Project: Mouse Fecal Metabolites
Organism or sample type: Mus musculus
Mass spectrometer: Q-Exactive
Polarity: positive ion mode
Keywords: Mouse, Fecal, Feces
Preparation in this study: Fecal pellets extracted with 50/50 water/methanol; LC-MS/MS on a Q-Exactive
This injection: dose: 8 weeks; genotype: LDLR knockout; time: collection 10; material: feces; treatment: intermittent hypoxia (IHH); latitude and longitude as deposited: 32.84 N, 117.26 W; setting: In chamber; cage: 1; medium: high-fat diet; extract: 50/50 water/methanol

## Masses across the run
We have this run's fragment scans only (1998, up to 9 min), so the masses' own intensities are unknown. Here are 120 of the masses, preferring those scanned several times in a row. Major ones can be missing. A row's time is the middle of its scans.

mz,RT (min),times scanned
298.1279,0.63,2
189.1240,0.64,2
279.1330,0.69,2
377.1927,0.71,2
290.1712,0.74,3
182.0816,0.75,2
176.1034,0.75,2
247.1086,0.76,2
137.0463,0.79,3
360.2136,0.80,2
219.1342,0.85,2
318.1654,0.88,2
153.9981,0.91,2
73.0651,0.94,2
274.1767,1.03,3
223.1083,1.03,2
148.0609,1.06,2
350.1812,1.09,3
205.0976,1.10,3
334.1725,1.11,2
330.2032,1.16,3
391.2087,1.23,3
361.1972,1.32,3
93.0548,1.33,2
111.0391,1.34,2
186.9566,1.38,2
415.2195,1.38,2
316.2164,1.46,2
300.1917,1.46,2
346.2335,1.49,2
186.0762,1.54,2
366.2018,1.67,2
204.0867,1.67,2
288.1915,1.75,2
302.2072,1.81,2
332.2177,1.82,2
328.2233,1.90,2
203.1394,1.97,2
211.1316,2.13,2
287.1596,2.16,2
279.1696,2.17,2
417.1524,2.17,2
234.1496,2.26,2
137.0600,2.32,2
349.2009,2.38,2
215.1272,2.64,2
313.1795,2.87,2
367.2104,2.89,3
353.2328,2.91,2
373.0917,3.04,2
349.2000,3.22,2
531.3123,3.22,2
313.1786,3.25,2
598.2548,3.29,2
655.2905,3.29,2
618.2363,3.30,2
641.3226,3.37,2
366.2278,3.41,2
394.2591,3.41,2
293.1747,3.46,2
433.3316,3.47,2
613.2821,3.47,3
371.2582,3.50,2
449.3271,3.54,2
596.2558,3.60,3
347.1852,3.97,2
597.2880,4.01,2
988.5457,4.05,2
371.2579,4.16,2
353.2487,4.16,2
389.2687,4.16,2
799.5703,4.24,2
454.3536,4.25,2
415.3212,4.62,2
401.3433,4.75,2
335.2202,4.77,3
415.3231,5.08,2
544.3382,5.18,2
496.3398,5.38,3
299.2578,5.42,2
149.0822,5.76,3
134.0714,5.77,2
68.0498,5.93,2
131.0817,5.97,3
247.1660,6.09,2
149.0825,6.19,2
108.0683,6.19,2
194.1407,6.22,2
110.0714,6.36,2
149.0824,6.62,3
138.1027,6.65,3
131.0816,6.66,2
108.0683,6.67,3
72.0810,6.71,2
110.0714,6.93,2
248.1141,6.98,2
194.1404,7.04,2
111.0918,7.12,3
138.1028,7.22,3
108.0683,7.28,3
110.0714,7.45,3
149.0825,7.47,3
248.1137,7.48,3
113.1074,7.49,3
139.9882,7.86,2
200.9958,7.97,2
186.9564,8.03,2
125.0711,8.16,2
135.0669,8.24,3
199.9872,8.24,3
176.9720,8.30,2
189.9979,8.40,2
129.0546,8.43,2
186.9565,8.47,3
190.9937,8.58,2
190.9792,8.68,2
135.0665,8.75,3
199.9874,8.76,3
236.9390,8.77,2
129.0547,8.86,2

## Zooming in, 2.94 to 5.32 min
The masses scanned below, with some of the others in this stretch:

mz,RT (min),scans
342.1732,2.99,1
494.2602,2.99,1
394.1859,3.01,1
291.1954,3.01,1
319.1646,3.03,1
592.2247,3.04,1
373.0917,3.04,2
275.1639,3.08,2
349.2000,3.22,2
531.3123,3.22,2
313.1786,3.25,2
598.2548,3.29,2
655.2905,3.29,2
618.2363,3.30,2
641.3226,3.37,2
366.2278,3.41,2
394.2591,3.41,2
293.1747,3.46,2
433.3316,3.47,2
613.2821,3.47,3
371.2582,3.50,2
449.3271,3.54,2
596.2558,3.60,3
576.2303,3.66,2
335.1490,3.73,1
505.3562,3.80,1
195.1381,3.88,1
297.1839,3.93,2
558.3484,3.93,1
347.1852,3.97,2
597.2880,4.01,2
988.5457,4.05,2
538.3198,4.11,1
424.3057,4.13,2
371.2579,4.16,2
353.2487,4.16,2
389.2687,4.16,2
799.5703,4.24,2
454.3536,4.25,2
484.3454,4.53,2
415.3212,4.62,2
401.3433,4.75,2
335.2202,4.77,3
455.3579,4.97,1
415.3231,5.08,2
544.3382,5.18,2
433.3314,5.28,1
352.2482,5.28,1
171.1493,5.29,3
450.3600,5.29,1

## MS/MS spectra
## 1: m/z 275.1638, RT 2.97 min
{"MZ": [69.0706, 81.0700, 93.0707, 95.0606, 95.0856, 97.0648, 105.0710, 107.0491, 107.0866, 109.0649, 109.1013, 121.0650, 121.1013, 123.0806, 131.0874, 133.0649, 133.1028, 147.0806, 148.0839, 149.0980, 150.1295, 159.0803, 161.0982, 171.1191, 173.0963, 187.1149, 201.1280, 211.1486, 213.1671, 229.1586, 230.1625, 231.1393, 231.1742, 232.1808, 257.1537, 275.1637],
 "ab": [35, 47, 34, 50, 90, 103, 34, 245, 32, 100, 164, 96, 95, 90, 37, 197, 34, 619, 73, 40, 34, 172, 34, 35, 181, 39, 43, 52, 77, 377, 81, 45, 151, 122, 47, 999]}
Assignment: The ion is C17H23O3+. Likely class: Prenol lipids.
Assigned peaks: 275.1637: precursor | 257.1537: C17H21O2+ | 231.1742: C16H23O+ | 231.1393: C15H19O2+ | 229.1586: C16H21O+ | 211.1486: C16H19+ | 201.1280: C14H17O+ | 173.0963: C12H13O+ | 159.0803: C11H11O+ | 147.0806: C10H11O+ | 133.0649: C9H9O+ | 123.0806: C8H11O+ | 121.1013: C9H13+ | 121.0650: C8H9O+ | 109.1013: C8H13+ | 109.0649: C7H9O+ | 107.0866: C8H11+ | 107.0491: C7H7O+ | 105.0710: C8H9+ | 97.0648: C6H9O+ | 95.0856: C7H11+ | 93.0707: C7H9+ | 81.0700: C6H9+ | 69.0706: C5H9+

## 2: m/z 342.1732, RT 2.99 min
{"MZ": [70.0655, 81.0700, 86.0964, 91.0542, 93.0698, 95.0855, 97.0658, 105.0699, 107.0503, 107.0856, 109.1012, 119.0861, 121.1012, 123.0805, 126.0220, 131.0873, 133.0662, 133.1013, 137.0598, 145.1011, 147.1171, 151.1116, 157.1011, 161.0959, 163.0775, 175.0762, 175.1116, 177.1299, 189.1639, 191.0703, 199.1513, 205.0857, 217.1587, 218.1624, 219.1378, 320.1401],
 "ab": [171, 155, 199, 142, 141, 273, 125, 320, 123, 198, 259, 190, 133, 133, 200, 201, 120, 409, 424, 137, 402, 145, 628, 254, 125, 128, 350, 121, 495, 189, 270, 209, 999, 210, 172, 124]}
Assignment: The ion is C17H28NO4S+.
Assigned peaks: 219.1378: C14H19O2+ | 217.1587: C15H21O+ | 205.0857: C12H13O3+ | 199.1513: C12H23S+ | 191.0703: C11H11O3+ | 189.1639: C14H21+ | 177.1299: C9H21OS+ | 175.1116: C12H15O+ | 175.0762: C11H11O2+ | 161.0959: C11H13O+ | 157.1011: C12H13+ | 151.1116: C10H15O+ | 147.1171: C11H15+ | 145.1011: C11H13+ | 137.0598: C8H9O2+ | 133.1013: C10H13+ | 126.0220: C2H8NO3S+ | 123.0805: C8H11O+ | 121.1012: C9H13+ | 119.0861: C9H11+ | 109.1012: C8H13+ | 107.0856: C8H11+ | 107.0503: C7H7O+ | 105.0699: C8H9+ | 97.0658: C6H9O+ | 95.0855: C7H11+ | 93.0698: C7H9+ | 91.0542: C7H7+ | 86.0964: C5H12N+ | 81.0700: C6H9+ | 70.0655: C4H8N+

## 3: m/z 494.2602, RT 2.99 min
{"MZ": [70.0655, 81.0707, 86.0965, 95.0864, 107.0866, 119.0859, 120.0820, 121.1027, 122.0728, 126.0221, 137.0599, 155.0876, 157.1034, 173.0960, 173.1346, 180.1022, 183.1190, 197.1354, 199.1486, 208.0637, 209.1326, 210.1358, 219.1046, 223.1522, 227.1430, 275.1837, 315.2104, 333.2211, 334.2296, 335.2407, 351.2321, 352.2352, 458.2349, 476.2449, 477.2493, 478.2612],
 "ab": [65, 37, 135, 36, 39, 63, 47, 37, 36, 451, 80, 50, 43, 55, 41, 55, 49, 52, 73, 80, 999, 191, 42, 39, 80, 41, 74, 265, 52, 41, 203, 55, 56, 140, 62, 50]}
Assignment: The ion is C26H40NO6S+. Likely class: Steroids and steroid derivatives.
Candidates, with the chance of each: CC(CCC(=O)NCCS(=O)(=O)O)C1CCC2C3C(O)CC4=CC(=O)CCC4(C)C3CC(O)C12C as [M+H-H2O]+ (in silico): 0.12 | CC(CCC(=O)NCCS(=O)(=O)O)C1CCC2C3C=CC4=CC(=O)CCC4(C)C3CC(O)C12C as [M+H]+ (in silico): 0.09 | other: 0.79
Assigned peaks: 476.2449: C26H38NO5S+ | 458.2349: C26H36NO4S+ | 351.2321: C24H31O2+ | 333.2211: C24H29O+ | 315.2104: C24H27+ | 227.1430: C16H19O+ | 219.1046: C10H19O3S+ | 209.1326: C16H17+ | 208.0637: C7H14NO4S+ | 199.1486: C15H19+ | 197.1354: C12H21S+ | 180.1022: C10H14NO2+ | 173.0960: C12H13O+ | 137.0599: C8H9O2+ | 126.0221: C2H8NO3S+ | 119.0859: C9H11+ | 86.0965: C5H12N+ | 70.0655: C4H8N+

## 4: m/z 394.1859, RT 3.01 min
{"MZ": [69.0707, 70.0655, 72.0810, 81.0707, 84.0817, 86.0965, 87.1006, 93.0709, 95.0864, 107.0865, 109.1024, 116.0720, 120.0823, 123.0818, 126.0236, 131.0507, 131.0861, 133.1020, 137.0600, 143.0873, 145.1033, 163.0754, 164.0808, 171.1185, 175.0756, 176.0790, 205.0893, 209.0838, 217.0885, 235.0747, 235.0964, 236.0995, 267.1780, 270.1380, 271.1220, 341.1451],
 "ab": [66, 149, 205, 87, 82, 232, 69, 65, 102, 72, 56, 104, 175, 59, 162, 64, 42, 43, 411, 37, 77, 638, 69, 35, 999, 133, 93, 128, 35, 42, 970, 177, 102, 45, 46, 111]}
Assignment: The ion is C20H28NO7+.
Assigned peaks: 341.1451: C16H23NO7+• | 235.0964: C13H15O4+ | 209.0838: C14H11NO+• | 175.0756: C11H11O2+ | 163.0754: C10H11O2+ | 137.0600: C8H9O2+ | 133.1020: C10H13+ | 131.0861: C10H11+ | 107.0865: C8H11+ | 95.0864: C7H11+ | 93.0709: C7H9+ | 81.0707: C6H9+ | 69.0707: C5H9+

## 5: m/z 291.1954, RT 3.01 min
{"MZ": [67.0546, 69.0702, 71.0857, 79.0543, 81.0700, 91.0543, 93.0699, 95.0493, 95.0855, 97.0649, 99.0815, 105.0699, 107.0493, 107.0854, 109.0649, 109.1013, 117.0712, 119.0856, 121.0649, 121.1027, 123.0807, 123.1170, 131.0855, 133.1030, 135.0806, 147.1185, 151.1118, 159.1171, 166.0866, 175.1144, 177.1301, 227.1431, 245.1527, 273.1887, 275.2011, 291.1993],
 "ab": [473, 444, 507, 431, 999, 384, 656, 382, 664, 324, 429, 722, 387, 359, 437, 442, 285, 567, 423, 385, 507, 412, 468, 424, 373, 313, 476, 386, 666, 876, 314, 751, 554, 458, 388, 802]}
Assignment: The ion is C18H27O3+.
Assigned peaks: 245.1527: C16H21O2+ | 227.1431: C16H19O+ | 159.1171: C12H15+ | 151.1118: C10H15O+ | 135.0806: C9H11O+ | 131.0855: C10H11+ | 123.1170: C9H15+ | 123.0807: C8H11O+ | 121.0649: C8H9O+ | 119.0856: C9H11+ | 109.1013: C8H13+ | 109.0649: C7H9O+ | 107.0854: C8H11+ | 107.0493: C7H7O+ | 105.0699: C8H9+ | 99.0815: C6H11O+ | 97.0649: C6H9O+ | 95.0855: C7H11+ | 95.0493: C6H7O+ | 93.0699: C7H9+ | 91.0543: C7H7+ | 81.0700: C6H9+ | 79.0543: C6H7+ | 71.0857: C5H11+ | 69.0702: C5H9+ | 67.0546: C5H7+

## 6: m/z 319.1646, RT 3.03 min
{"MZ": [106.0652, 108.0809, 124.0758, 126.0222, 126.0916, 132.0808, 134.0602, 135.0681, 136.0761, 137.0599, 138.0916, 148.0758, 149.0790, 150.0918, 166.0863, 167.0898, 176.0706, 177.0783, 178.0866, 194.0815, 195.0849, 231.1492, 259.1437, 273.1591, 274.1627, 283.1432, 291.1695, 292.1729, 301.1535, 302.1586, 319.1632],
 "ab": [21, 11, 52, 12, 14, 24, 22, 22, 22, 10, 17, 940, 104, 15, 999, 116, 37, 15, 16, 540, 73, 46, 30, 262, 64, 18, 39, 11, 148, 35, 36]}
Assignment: C17H23N2O4+; most likely C17H22N2O4 as [M+H]+. No structure assigned.
Assigned peaks: 319.1632: precursor | 301.1535: C17H21N2O3+ | 273.1591: C16H21N2O2+ | 231.1492: C14H19N2O+ | 194.0815: C10H12NO3+ | 166.0863: C9H12NO2+ | 148.0758: C9H10NO+ | 124.0758: C7H10NO+

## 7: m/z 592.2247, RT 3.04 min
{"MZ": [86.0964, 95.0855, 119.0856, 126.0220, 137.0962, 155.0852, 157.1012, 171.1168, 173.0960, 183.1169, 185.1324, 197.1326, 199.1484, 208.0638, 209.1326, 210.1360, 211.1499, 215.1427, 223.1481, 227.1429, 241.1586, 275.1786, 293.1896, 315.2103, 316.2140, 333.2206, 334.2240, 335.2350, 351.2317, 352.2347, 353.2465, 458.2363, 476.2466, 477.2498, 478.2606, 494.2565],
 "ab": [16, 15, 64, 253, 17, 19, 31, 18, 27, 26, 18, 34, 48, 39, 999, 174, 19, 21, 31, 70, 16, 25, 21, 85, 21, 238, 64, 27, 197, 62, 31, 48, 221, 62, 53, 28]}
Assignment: The ion is C26H42NO10S2+. Likely class: Steroids and steroid derivatives.
Assigned peaks: 476.2466: C22H38NO10+ | 351.2317: C24H31O2+ | 333.2206: C24H29O+ | 315.2103: C24H27+ | 227.1429: C16H19O+ | 209.1326: C16H17+ | 199.1484: C15H19+ | 126.0220: C2H8NO3S+ | 119.0856: C9H11+

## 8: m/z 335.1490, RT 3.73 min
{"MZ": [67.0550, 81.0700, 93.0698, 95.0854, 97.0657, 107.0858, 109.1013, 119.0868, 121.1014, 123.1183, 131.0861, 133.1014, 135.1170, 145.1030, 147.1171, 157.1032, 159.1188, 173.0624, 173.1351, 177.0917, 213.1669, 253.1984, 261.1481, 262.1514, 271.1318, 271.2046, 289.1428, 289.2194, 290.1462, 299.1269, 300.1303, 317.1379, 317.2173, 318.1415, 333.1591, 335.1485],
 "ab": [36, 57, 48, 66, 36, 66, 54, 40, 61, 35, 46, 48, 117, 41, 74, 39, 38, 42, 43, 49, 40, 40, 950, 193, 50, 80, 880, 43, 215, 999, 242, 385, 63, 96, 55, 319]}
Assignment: C18H23O6+; most likely C18H22O6 as [M+H]+. No structure assigned.
Assigned peaks: 335.1485: precursor | 317.1379: C18H21O5+ | 299.1269: C18H19O4+ | 289.1428: C17H21O4+ | 271.1318: C17H19O3+ | 261.1481: C16H21O3+ | 177.0917: C11H13O2+ | 147.1171: C11H15+ | 135.1170: C10H15+ | 133.1014: C10H13+ | 131.0861: C10H11+ | 121.1014: C9H13+ | 109.1013: C8H13+ | 107.0858: C8H11+ | 95.0854: C7H11+ | 93.0698: C7H9+ | 81.0700: C6H9+

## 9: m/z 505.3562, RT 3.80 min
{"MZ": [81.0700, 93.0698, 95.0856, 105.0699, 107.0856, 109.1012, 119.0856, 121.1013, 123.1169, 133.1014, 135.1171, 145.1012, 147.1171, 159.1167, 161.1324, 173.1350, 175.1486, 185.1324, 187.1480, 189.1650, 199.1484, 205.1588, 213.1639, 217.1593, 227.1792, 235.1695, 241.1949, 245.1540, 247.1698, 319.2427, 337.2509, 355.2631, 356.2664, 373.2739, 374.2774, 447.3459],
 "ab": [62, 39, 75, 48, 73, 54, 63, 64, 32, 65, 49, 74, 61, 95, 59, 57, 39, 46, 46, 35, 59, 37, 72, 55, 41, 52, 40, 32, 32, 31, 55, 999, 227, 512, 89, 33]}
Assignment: The ion is C30H49O6+.
Assigned peaks: 373.2739: C24H37O3+ | 355.2631: C24H35O2+ | 241.1949: C18H25+ | 235.1695: C15H23O2+ | 227.1792: C17H23+ | 217.1593: C15H21O+ | 213.1639: C16H21+ | 199.1484: C15H19+ | 187.1480: C14H19+ | 185.1324: C14H17+ | 161.1324: C12H17+ | 159.1167: C12H15+ | 147.1171: C11H15+ | 145.1012: C11H13+ | 135.1171: C10H15+ | 133.1014: C10H13+ | 121.1013: C9H13+ | 119.0856: C9H11+ | 109.1012: C8H13+ | 107.0856: C8H11+ | 105.0699: C8H9+ | 95.0856: C7H11+ | 81.0700: C6H9+

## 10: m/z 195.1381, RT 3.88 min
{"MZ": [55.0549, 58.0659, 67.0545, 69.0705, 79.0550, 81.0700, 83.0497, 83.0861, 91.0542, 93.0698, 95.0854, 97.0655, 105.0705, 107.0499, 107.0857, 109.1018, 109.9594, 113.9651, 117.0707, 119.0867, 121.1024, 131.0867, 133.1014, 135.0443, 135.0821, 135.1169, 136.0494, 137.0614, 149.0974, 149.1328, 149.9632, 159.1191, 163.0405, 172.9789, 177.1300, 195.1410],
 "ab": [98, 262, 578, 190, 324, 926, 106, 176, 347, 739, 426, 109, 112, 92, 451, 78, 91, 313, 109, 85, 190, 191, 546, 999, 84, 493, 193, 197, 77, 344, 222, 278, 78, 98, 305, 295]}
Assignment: The ion is C12H19O2+.
Assigned peaks: 149.1328: C11H17+ | 135.1169: C10H15+ | 133.1014: C10H13+ | 131.0867: C10H11+ | 119.0867: C9H11+ | 117.0707: C9H9+ | 109.1018: C8H13+ | 107.0857: C8H11+ | 107.0499: C7H7O+ | 105.0705: C8H9+ | 97.0655: C6H9O+ | 95.0854: C7H11+ | 93.0698: C7H9+ | 91.0542: C7H7+ | 83.0861: C6H11+ | 83.0497: C5H7O+ | 81.0700: C6H9+ | 79.0550: C6H7+ | 69.0705: C5H9+ | 67.0545: C5H7+ | 55.0549: C4H7+

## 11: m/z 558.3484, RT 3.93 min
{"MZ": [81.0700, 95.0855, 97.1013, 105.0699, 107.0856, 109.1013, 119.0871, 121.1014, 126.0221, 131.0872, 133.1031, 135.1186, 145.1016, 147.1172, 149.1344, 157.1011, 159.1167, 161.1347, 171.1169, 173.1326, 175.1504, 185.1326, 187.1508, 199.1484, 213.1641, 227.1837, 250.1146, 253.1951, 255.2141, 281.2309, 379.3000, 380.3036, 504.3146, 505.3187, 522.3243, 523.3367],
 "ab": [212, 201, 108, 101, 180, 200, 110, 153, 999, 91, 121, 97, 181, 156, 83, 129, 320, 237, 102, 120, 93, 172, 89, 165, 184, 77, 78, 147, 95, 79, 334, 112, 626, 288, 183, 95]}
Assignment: C29H52NO7S+; most likely C29H51NO7S as [M+H]+. No structure assigned. Likely class: Steroids and steroid derivatives.
Assigned peaks: 522.3243: C29H48NO5S+ | 504.3146: C29H46NO4S+ | 379.3000: C27H39O+ | 281.2309: C18H33S+ | 255.2141: C16H31S+ | 253.1951: C19H25+ | 227.1837: C14H27S+ | 213.1641: C16H21+ | 199.1484: C15H19+ | 187.1508: C11H23S+ | 185.1326: C14H17+ | 175.1504: C10H23S+ | 173.1326: C13H17+ | 171.1169: C13H15+ | 159.1167: C12H15+ | 157.1011: C12H13+ | 147.1172: C11H15+ | 145.1016: C11H13+ | 126.0221: C2H8NO3S+ | 121.1014: C9H13+ | 109.1013: C8H13+ | 107.0856: C8H11+ | 105.0699: C8H9+ | 97.1013: C7H13+ | 95.0855: C7H11+ | 81.0700: C6H9+

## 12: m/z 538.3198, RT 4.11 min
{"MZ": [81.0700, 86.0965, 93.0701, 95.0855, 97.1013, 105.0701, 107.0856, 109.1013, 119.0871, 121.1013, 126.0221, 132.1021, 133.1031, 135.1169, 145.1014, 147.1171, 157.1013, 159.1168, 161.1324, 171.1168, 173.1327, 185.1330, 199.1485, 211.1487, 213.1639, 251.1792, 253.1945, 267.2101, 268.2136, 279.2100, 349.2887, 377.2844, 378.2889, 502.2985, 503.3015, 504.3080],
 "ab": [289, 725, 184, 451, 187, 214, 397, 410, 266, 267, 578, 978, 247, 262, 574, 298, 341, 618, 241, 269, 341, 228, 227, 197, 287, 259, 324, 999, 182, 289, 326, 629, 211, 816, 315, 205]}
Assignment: Ion formula probably C29H48NO6S+. Likely class: Steroids and steroid derivatives.
Assigned peaks: 502.2985: C29H44NO4S+ | 377.2844: C27H37O+ | 349.2887: C26H37+ | 279.2100: C21H27+ | 267.2101: C20H27+ | 253.1945: C19H25+ | 251.1792: C19H23+ | 213.1639: C16H21+ | 211.1487: C16H19+ | 199.1485: C15H19+ | 185.1330: C14H17+ | 173.1327: C13H17+ | 171.1168: C13H15+ | 161.1324: C12H17+ | 159.1168: C12H15+ | 157.1013: C12H13+ | 147.1171: C11H15+ | 145.1014: C11H13+ | 135.1169: C10H15+ | 132.1021: C6H14NO2+ | 126.0221: C2H8NO3S+ | 121.1013: C9H13+ | 109.1013: C8H13+ | 107.0856: C8H11+ | 105.0701: C8H9+ | 97.1013: C7H13+ | 95.0855: C7H11+ | 93.0701: C7H9+ | 86.0965: C5H12N+ | 81.0700: C6H9+

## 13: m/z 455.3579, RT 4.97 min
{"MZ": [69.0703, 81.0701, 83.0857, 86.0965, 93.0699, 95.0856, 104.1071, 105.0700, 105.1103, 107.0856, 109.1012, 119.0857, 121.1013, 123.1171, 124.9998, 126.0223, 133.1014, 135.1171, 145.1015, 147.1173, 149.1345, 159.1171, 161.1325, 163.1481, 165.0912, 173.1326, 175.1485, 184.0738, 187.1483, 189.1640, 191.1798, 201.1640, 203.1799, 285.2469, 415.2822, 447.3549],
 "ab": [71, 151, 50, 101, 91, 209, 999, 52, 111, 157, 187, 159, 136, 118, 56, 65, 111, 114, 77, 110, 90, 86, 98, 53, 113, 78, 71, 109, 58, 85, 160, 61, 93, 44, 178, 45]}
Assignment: Ion formula probably C24H47N4O4+. This ion alone may not settle the call.
Assigned peaks: 203.1799: C15H23+ | 201.1640: C15H21+ | 191.1798: C14H23+ | 189.1640: C14H21+ | 187.1483: C14H19+ | 175.1485: C13H19+ | 173.1326: C13H17+ | 165.0912: C10H13O2+ | 163.1481: C12H19+ | 161.1325: C12H17+ | 159.1171: C12H15+ | 147.1173: C11H15+ | 145.1015: C11H13+ | 135.1171: C10H15+ | 133.1014: C10H13+ | 123.1171: C9H15+ | 121.1013: C9H13+ | 119.0857: C9H11+ | 109.1012: C8H13+ | 107.0856: C8H11+ | 105.0700: C8H9+ | 104.1071: C5H14NO+ | 95.0856: C7H11+ | 93.0699: C7H9+ | 86.0965: C5H12N+ | 83.0857: C6H11+ | 81.0701: C6H9+ | 69.0703: C5H9+

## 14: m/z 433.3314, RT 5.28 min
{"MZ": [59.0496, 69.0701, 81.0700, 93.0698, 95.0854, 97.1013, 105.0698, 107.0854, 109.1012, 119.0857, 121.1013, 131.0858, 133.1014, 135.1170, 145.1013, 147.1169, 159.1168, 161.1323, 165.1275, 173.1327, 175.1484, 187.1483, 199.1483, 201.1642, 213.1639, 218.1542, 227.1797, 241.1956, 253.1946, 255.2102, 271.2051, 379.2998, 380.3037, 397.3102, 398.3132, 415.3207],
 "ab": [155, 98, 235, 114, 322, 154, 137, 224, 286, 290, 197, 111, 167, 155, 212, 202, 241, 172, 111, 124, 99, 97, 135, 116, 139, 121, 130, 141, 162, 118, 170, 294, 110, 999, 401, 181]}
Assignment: The ion is C27H45O4+. Likely class: Steroids and steroid derivatives.
Candidates, with the chance of each: 3beta,4beta-dihydroxycholest-5-en-26-oate, CC(CCCC(C)C1CCC2C3CC=C4C(O)C(O)CCC4(C)C3CCC12C)C(=O)O as [M+H]+: 0.05 | trihydroxycholestanoic acid, CC(CCCC(C)C1CCC2C3C(O)CC4CC(O)CCC4(C)C3CC(O)C12C)C(=O)O as [M+H-H2O]+: 0.04 | CC(CCCC(C)C1CC(O)C2C3C(O)CC4CC(O)CCC4(C)C3CCC12C)C(=O)O as [M+H-H2O]+: 0.03 | CC(CCCC(C)C1C(O)CC2C3C(O)CC4CC(O)CCC4(C)C3CCC21C)C(=O)O as [M+H-H2O]+: 0.03 | other: 0.85
Assigned peaks: 415.3207: C27H43O3+ | 397.3102: C27H41O2+ | 379.2998: C27H39O+ | 271.2051: C19H27O+ | 255.2102: C19H27+ | 241.1956: C18H25+ | 227.1797: C17H23+ | 213.1639: C16H21+ | 201.1642: C15H21+ | 199.1483: C15H19+ | 187.1483: C14H19+ | 175.1484: C13H19+ | 173.1327: C13H17+ | 165.1275: C11H17O+ | 161.1323: C12H17+ | 159.1168: C12H15+ | 147.1169: C11H15+ | 145.1013: C11H13+ | 135.1170: C10H15+ | 133.1014: C10H13+ | 131.0858: C10H11+ | 121.1013: C9H13+ | 119.0857: C9H11+ | 109.1012: C8H13+ | 107.0854: C8H11+ | 105.0698: C8H9+ | 97.1013: C7H13+ | 95.0854: C7H11+ | 93.0698: C7H9+ | 81.0700: C6H9+ | 69.0701: C5H9+ | 59.0496: C3H7O+

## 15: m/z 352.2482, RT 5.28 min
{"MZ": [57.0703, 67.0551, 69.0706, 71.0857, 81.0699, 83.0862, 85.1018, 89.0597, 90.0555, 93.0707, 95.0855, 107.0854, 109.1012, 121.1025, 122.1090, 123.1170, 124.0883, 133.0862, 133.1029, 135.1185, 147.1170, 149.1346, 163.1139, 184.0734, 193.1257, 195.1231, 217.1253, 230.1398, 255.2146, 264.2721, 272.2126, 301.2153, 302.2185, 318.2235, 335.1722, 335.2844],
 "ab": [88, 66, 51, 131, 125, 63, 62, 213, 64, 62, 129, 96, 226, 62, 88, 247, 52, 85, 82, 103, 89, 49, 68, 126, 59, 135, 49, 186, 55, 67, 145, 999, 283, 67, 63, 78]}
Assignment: Ion formula probably C20H34NO4+.
Candidates for C20H30O4 [M+NH4]+, with the chance of each: CC(C)(OO)C1=CC2=CCC3C(C)(C(=O)O)CCCC3(C)C2CC1: 0.07 | 9,13-Epidioxy-8(14)-abieten-18-oic acid, CC(C)C12C=C3CCC4C(C)(C(=O)O)CCCC4(C)C3(CC1)OO2: 0.06 | CC(C)C1=CC23CCC4C(C)(C(=O)O)CCCC4(C)C2CC1OO3: 0.04 | other: 0.83
Assigned peaks: 272.2126: C19H28O+• | 230.1398: C11H20NO4+ | 147.1170: C11H15+ | 123.1170: C9H15+ | 109.1012: C8H13+ | 107.0854: C8H11+ | 95.0855: C7H11+ | 93.0707: C7H9+ | 85.1018: C6H13+ | 83.0862: C6H11+ | 81.0699: C6H9+ | 71.0857: C5H11+ | 69.0706: C5H9+ | 67.0551: C5H7+ | 57.0703: C4H9+

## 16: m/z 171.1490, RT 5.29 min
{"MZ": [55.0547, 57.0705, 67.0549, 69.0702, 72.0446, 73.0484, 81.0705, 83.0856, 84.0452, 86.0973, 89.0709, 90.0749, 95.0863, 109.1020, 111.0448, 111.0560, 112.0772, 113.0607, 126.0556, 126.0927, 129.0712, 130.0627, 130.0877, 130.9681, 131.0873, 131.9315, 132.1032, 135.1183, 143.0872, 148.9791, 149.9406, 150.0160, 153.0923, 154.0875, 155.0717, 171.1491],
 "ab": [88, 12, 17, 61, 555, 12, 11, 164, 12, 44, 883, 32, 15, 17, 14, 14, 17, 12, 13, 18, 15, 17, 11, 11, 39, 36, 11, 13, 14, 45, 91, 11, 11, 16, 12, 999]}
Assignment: C9H19N2O+; most likely C9H18N2O as [M+H]+. No structure assigned.
Candidates for C9H18N2O [M+H]+, with the chance of each: 3-Cyclohexyl-1,1-dimethylurea, CN(C)C(=O)NC1CCCCC1: 0.16 | other: 0.84
Assigned peaks: 171.1491: precursor | 89.0709: C3H9N2O+ | 86.0973: C5H12N+ | 83.0856: C6H11+ | 72.0446: C3H6NO+ | 69.0702: C5H9+ | 55.0547: C4H7+

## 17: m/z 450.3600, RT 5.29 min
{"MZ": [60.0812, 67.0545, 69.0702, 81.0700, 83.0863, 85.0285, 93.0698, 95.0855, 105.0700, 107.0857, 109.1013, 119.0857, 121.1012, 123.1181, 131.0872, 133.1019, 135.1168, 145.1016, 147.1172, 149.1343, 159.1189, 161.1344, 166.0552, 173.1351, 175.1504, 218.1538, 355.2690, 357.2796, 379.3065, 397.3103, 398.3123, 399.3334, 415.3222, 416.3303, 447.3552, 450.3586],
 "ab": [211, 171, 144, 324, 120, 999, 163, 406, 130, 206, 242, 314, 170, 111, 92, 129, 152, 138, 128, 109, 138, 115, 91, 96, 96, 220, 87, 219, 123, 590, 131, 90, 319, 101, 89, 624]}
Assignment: C27H48NO4+; most likely C27H48NO4 as [M]+. No structure assigned. Likely class: Fatty Acyls.
Assigned peaks: 450.3586: precursor | 416.3303: C27H44O3+• | 415.3222: C27H43O3+ | 397.3103: C27H41O2+ | 379.3065: C23H41NO3+• | 357.2796: C24H37O2+ | 218.1538: C14H20NO+ | 147.1172: C11H15+ | 145.1016: C11H13+ | 135.1168: C10H15+ | 133.1019: C10H13+ | 121.1012: C9H13+ | 119.0857: C9H11+ | 109.1013: C8H13+ | 107.0857: C8H11+ | 105.0700: C8H9+ | 95.0855: C7H11+ | 93.0698: C7H9+ | 85.0285: C4H5O2+ | 83.0863: C6H11+ | 81.0700: C6H9+ | 69.0702: C5H9+ | 67.0545: C5H7+ | 60.0812: C3H10N+

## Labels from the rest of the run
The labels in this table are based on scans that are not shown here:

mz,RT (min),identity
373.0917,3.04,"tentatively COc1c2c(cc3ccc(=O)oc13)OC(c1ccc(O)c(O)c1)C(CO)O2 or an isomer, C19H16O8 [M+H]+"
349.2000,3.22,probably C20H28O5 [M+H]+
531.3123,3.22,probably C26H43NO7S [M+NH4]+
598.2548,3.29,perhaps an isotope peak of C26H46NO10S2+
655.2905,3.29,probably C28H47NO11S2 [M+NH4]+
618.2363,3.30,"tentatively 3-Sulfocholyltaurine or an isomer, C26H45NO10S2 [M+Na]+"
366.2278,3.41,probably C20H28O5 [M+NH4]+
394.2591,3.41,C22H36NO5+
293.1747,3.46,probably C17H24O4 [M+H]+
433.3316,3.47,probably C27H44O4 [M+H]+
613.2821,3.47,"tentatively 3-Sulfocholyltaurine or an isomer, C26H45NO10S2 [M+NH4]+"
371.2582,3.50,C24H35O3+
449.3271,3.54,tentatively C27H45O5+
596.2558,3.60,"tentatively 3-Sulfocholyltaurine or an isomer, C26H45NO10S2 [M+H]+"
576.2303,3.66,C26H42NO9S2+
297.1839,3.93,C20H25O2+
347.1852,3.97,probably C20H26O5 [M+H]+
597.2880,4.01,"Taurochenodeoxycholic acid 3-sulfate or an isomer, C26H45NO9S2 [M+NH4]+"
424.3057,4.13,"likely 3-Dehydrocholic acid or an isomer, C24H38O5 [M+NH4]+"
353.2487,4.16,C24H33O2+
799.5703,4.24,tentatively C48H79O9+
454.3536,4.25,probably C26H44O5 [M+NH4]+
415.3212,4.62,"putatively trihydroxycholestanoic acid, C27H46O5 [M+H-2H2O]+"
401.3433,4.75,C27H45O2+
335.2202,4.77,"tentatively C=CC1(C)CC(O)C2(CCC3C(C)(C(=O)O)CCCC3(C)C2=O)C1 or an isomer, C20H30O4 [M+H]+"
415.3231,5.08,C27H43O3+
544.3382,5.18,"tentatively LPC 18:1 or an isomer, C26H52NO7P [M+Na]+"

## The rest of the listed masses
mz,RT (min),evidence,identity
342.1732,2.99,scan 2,C17H28NO4S+
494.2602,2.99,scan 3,C26H40NO6S+
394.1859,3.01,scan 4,C20H28NO7+
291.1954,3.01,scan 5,C18H27O3+
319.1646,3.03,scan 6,probably C17H22N2O4 [M+H]+
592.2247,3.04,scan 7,C26H42NO10S2+
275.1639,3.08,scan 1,C17H23O3+
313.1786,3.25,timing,probably [M+H-2H2O]+ of the molecule that gives 349.2000 (C20H28O5)
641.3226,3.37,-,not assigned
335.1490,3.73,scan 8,probably C18H22O6 [M+H]+
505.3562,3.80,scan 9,C30H49O6+
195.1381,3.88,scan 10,C12H19O2+
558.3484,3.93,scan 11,probably C29H51NO7S [M+H]+
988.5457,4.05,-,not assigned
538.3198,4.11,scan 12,tentatively C29H48NO6S+
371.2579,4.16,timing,probably [M+H-2H2O]+ of the molecule that gives 424.3057 (likely 3-Dehydrocholic acid or an isomer)
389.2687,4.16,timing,probably [M+H-H2O]+ of the molecule that gives 424.3057 (likely 3-Dehydrocholic acid or an isomer)
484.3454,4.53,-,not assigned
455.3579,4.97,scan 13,tentatively C24H47N4O4+
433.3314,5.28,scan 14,C27H45O4+
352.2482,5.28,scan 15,tentatively C20H34NO4+
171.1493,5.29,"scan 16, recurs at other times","probably C9H18N2O [M+H]+ (perhaps background, or a peak's tail)"
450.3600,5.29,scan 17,probably C27H48NO4 [M]+

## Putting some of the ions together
- At 3.22 min, 2 masses probably come from one molecule, C20H28O5: 349.2000 [M+H]+ and 313.1786 [M+H-2H2O]+.
- At 4.13 min, 3 masses probably come from one molecule, likely 3-Dehydrocholic acid or an isomer (C24H38O5): 424.3057 [M+NH4]+, 389.2687 [M+H-H2O]+ and 371.2579 [M+H-2H2O]+.